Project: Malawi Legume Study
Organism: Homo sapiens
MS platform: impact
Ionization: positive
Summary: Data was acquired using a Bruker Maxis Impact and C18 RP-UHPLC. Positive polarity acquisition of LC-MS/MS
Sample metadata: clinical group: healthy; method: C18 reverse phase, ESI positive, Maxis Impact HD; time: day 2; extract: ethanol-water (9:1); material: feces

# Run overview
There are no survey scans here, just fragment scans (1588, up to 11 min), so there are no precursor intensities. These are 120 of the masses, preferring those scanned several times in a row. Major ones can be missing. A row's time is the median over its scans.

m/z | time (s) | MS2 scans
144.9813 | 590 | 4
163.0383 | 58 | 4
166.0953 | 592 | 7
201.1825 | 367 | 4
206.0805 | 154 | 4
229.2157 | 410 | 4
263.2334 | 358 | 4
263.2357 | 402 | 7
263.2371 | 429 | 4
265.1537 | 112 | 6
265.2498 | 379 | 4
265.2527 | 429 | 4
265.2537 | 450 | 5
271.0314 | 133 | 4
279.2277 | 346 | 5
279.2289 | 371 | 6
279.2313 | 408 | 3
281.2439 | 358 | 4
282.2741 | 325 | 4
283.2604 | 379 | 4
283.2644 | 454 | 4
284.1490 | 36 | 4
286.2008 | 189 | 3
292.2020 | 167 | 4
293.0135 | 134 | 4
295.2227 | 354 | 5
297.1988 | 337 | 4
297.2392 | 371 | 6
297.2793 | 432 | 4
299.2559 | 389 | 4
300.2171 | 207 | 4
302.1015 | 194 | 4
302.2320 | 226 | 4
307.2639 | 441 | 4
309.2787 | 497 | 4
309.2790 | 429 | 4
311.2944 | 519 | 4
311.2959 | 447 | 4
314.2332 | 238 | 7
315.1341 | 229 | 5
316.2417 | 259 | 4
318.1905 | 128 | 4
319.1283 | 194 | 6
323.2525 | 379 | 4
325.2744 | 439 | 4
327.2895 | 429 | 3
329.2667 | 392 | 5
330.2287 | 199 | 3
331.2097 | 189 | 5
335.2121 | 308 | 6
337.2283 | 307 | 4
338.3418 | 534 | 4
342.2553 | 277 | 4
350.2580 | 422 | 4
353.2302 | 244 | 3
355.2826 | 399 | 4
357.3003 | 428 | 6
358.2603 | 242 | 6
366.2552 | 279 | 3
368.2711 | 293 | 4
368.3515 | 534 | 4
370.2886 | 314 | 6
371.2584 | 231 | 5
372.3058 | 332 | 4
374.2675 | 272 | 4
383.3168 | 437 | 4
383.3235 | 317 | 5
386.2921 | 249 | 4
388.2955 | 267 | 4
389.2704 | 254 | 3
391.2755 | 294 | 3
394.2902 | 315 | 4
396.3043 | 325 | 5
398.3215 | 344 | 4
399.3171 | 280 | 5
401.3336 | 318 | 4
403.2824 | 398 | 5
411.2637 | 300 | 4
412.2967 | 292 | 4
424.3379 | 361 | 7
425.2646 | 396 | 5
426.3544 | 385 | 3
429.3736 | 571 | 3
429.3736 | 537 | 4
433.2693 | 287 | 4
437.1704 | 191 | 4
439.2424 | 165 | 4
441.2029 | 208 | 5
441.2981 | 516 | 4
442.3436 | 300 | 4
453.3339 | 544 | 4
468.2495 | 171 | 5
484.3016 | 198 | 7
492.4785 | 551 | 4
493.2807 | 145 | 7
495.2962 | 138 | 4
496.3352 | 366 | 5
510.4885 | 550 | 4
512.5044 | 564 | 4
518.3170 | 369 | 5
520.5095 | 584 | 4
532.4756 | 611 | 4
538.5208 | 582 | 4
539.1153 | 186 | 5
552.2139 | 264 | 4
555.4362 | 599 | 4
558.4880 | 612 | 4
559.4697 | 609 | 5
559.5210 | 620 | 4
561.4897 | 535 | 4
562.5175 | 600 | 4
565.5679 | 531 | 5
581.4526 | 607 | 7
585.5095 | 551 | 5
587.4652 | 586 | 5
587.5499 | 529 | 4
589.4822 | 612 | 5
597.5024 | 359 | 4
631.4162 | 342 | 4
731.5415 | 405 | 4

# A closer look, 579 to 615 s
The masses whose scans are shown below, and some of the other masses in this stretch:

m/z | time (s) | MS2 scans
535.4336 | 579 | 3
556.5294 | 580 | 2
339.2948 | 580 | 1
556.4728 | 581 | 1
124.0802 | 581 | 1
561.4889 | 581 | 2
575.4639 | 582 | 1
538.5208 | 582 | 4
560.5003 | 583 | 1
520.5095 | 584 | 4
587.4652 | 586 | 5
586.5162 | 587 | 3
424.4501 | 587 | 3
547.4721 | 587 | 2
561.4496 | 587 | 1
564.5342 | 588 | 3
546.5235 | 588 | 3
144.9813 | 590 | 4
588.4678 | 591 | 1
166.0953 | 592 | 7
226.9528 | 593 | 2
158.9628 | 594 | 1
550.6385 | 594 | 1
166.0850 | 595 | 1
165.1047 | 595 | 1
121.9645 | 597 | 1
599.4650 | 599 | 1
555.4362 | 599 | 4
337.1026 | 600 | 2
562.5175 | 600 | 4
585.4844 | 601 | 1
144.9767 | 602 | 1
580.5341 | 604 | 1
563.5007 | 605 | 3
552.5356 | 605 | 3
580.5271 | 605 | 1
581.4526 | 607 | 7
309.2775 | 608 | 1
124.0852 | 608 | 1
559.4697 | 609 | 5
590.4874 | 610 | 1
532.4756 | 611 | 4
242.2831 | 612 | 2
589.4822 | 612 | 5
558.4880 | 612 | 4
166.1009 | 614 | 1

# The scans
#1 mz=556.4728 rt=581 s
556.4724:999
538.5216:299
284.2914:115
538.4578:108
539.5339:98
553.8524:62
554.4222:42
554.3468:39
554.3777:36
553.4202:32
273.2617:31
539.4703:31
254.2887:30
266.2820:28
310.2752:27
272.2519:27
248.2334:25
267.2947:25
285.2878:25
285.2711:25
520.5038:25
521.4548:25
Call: Tentative composition C36H62NO3+.

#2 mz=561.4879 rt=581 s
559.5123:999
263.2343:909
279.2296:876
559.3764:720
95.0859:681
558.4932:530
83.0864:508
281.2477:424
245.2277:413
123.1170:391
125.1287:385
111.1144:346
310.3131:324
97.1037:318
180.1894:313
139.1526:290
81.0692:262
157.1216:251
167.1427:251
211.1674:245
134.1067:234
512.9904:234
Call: Tentative composition C34H66NaO4+. This ion alone may not settle the call.

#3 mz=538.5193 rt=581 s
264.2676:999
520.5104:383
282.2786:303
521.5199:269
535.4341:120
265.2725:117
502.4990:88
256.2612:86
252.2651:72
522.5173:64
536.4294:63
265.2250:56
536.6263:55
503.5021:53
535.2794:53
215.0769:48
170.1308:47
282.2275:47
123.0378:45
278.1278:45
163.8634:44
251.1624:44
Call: ceramide; Cer 18:1;O2/16:0; C34H67NO3; [M+H]+.
Fragment ions: 520.5104 C34H66NO2+ (loss of H2O); 502.4990 C34H64NO+ (loss of 2 H2O); 282.2786 C18H36NO+; 264.2676 C18H34N+; 256.2612 C16H34NO+

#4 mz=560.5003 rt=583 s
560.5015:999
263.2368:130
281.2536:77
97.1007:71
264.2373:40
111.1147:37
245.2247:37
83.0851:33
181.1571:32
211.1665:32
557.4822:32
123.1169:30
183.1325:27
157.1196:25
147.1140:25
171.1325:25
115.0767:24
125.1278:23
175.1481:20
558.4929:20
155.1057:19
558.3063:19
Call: Comes out with scan 3, and together they fit one molecule, C34H67NO3, as [M+H]+ there and [M+Na]+ here. Without that clue: Tentative composition C36H66NO3+. This scan alone may not settle the call.

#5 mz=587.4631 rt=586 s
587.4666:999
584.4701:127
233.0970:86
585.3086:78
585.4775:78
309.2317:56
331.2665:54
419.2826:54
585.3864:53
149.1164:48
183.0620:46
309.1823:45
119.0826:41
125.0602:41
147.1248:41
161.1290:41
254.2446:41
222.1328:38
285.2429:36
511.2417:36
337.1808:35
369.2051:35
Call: Tentative composition C37H63O5+. This scan alone may not settle the call.

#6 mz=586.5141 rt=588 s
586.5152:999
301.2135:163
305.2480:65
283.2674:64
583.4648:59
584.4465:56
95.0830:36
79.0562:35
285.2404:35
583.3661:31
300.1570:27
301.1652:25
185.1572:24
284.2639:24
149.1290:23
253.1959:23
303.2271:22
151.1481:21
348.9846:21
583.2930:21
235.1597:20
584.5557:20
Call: Tentative composition C36H69NNaO3+. This ion alone may not settle the call.

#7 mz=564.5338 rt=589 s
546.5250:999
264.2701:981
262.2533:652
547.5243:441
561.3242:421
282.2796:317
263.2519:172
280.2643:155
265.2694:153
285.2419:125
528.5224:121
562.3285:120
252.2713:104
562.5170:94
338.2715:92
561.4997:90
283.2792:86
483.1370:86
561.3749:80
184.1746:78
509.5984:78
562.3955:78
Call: Level 3: Cer 36:2;O2 | C36H69NO3 | [M+H]+.
Fragment ions: 546.5250 C36H68NO2+ (loss of H2O); 285.2419 C17H33O3+; 282.2796 C18H36NO+; 280.2643 C18H34NO+; 262.2533 C18H32N+

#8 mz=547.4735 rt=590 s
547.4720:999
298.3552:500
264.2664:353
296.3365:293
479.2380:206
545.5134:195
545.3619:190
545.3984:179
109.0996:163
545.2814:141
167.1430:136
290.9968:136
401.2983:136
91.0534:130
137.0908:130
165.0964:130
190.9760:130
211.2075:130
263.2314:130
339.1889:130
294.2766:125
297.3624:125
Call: Small ions: 167.1430 C11H19O+, 91.0534 C7H7+. Possible markers: 91.0534 (benzyl or tropylium). Formula: undetermined. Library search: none.

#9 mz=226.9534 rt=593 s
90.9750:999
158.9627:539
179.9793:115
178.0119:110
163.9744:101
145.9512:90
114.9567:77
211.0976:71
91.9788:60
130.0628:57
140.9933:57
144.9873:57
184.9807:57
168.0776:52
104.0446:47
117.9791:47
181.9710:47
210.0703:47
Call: Reads as salt cluster ion.

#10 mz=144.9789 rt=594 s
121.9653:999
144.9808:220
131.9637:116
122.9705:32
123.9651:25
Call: Reads as inorganic or metal-containing ion. This scan alone may not settle the call.

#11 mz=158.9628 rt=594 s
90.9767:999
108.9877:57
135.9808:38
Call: Reads as salt cluster ion.

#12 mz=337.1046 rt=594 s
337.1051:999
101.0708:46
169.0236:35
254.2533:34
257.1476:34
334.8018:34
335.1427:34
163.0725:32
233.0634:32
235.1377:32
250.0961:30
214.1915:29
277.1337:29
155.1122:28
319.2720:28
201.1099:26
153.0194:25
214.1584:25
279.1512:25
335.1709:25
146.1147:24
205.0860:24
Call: Tentative composition C18H18NaO5+. This scan alone may not settle the call.

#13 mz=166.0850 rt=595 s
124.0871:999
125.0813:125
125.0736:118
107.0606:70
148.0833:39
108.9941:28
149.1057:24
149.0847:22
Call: Tentative composition C9H12NO2+. This scan alone may not settle the call.

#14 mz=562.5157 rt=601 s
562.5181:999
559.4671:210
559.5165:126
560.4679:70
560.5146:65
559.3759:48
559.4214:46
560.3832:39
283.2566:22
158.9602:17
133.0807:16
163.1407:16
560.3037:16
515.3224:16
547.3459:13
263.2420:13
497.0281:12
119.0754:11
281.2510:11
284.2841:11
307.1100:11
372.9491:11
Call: Tentative composition C36H68NO3+. This scan alone may not settle the call.

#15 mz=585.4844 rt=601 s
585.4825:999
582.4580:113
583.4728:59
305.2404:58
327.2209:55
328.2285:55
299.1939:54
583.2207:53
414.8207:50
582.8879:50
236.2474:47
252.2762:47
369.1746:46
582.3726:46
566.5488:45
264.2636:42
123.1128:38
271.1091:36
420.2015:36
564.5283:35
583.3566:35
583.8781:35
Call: Tentative composition C36H66NaO4+. This scan alone may not settle the call.

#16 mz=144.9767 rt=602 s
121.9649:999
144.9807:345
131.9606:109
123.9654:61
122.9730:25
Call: Reads as inorganic or metal-containing ion. This scan alone may not settle the call.

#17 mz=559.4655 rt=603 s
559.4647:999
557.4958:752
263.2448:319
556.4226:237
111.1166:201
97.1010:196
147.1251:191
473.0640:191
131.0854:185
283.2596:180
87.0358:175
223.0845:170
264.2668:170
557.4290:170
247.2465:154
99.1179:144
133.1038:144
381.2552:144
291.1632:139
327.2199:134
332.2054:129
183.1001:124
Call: Small ions: 131.0854 C10H11+, 111.1166 C8H15+, 97.1010 C7H13+. Formula: undetermined. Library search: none.

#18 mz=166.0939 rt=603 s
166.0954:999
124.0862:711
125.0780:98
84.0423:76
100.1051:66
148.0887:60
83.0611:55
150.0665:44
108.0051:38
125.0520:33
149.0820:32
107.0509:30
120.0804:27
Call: Tentative composition C6H13N3NaO+. This scan alone may not settle the call.
Fragment ions: 166.0954 C6H13N3NaO+ (precursor); 124.0862 C6H10N3+; 84.0423 C2H7NNaO+ (loss of C4H6N2); 83.0611 C4H7N2+ (loss of C2H6NNaO)

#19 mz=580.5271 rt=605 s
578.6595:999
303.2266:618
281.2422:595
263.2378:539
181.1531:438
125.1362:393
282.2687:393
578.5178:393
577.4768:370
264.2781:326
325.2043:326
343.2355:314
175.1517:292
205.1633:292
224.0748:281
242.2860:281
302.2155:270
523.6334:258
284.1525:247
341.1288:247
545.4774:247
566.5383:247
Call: Tentative composition C36H70NO4+. This scan alone may not settle the call. Much of the strong signal is not assigned to this ion.

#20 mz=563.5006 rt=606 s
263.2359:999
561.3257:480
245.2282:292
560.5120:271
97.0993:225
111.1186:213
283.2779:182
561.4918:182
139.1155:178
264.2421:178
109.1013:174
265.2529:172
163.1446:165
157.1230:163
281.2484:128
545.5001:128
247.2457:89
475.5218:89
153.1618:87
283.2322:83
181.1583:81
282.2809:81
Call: The ion is C36H67O4+. This scan alone may not settle the call.

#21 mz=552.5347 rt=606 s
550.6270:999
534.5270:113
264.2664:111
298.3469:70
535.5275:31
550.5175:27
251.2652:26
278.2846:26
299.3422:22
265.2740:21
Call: Tentative composition C35H70NO3+. Much of the strong signal is not assigned to this ion.

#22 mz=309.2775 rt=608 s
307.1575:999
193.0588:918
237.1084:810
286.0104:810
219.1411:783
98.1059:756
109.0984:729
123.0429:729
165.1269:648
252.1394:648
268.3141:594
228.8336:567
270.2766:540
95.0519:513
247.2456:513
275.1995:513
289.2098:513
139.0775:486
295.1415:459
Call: Tentative composition C20H37O2+. This scan alone may not settle the call.

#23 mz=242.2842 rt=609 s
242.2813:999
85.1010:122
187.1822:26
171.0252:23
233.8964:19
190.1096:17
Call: Small ions: 85.1010 C6H13+. Formula candidates: C16H36N+, score 0.19. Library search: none.

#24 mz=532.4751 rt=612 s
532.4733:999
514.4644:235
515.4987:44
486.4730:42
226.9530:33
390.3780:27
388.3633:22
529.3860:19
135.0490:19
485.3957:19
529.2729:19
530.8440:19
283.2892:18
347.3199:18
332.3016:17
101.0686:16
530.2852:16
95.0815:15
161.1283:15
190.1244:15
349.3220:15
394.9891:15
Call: Tentative composition C34H62NO3+. This scan alone may not settle the call.

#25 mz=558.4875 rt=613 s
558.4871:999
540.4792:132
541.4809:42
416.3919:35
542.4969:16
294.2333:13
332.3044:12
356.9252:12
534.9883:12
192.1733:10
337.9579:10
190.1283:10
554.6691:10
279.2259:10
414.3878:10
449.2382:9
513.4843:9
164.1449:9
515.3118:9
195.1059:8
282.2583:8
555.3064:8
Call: Tentative composition C36H64NO3+.
Structure candidates for C36H63NO3 [M+H]+, most likely first: CCCCN(C)C(=O)CCCCCCCCCCCC1CC2CC(=O)CCC2(C)C2CCC3(C)C(O)CCC3C12 (0.22); C=CCC(O)(CC=C)CCCCCN(CCCCCC(O)(CC=C)CC=C)CCCCCC(O)(CC=C)CC=C (0.06); CCCCCNC(=O)CCCCCCCCCCCC1CC2CC(=O)CCC2(C)C2CCC3(C)C(O)CCC3C12 (0.06); CCCCCNC(=O)CCCCCCCCCCCC1CC2(C)C(O)CCC2C2CCC3CC(=O)CCC3(C)C12 (0.04); something else (0.62)
Fragment ions: 558.4871 C36H64NO3+ (precursor); 540.4792 C36H62NO2+ (loss of H2O); 294.2333 C22H30+•; 192.1733 C13H22N+

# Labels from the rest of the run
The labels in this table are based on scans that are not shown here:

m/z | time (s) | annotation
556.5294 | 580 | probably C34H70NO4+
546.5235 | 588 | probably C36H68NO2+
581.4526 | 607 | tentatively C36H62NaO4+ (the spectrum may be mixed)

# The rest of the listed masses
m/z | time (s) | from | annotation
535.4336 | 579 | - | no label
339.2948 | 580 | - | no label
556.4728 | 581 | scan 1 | tentatively C36H62NO3+
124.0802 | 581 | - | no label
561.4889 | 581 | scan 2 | tentatively C34H66NaO4+
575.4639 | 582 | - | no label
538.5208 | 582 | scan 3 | Cer 18:1;O2/16:0, C34H67NO3 [M+H]+
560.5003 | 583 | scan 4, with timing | tentatively C36H66NO3+, though it may just be [M+Na]+ of the molecule that gives 538.5208 (Cer 18:1;O2/16:0)
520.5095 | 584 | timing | probably [M+H-H2O]+ of the molecule that gives 538.5208 (Cer 18:1;O2/16:0)
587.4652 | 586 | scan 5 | tentatively C37H63O5+
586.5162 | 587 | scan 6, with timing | probably [M+Na]+ of the molecule that gives 564.5342 (Cer 36:2;O2)
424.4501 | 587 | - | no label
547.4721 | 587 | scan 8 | no label
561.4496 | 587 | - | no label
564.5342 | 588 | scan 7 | Cer 36:2;O2, C36H69NO3 [M+H]+
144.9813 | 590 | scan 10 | probably an inorganic or metal-containing ion
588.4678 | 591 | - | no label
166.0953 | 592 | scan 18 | tentatively C6H13N3NaO+
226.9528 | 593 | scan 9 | probably a salt cluster ion
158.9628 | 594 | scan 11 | probably a salt cluster ion
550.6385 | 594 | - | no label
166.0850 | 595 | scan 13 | tentatively C9H12NO2+
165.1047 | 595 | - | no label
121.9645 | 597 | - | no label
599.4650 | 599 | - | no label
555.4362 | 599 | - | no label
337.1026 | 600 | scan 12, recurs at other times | tentatively C18H18NaO5+ (perhaps background, or a peak's tail)
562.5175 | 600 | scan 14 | tentatively C36H68NO3+
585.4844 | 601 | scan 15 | tentatively C36H66NaO4+
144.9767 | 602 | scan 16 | probably an inorganic or metal-containing ion
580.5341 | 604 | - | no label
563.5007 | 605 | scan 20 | probably C36H67O4+
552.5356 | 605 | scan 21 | tentatively C35H70NO3+ (the spectrum may be mixed)
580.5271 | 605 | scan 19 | tentatively C36H70NO4+ (the spectrum may be mixed)
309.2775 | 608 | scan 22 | tentatively C20H37O2+
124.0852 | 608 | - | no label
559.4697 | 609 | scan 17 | no label
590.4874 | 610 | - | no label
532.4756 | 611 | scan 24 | tentatively C34H62NO3+
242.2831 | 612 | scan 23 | no label
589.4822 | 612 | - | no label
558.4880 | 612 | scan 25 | tentatively C36H64NO3+
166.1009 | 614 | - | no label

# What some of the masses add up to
- At 582 s, 2 masses probably come from one molecule, Cer 18:1;O2/16:0 (C34H67NO3): 538.5208 [M+H]+ and 520.5095 [M+H-H2O]+.
- At 588 s, 2 masses probably come from one molecule, Cer 36:2;O2 (C36H69NO3): 564.5342 [M+H]+ and 586.5162 [M+Na]+.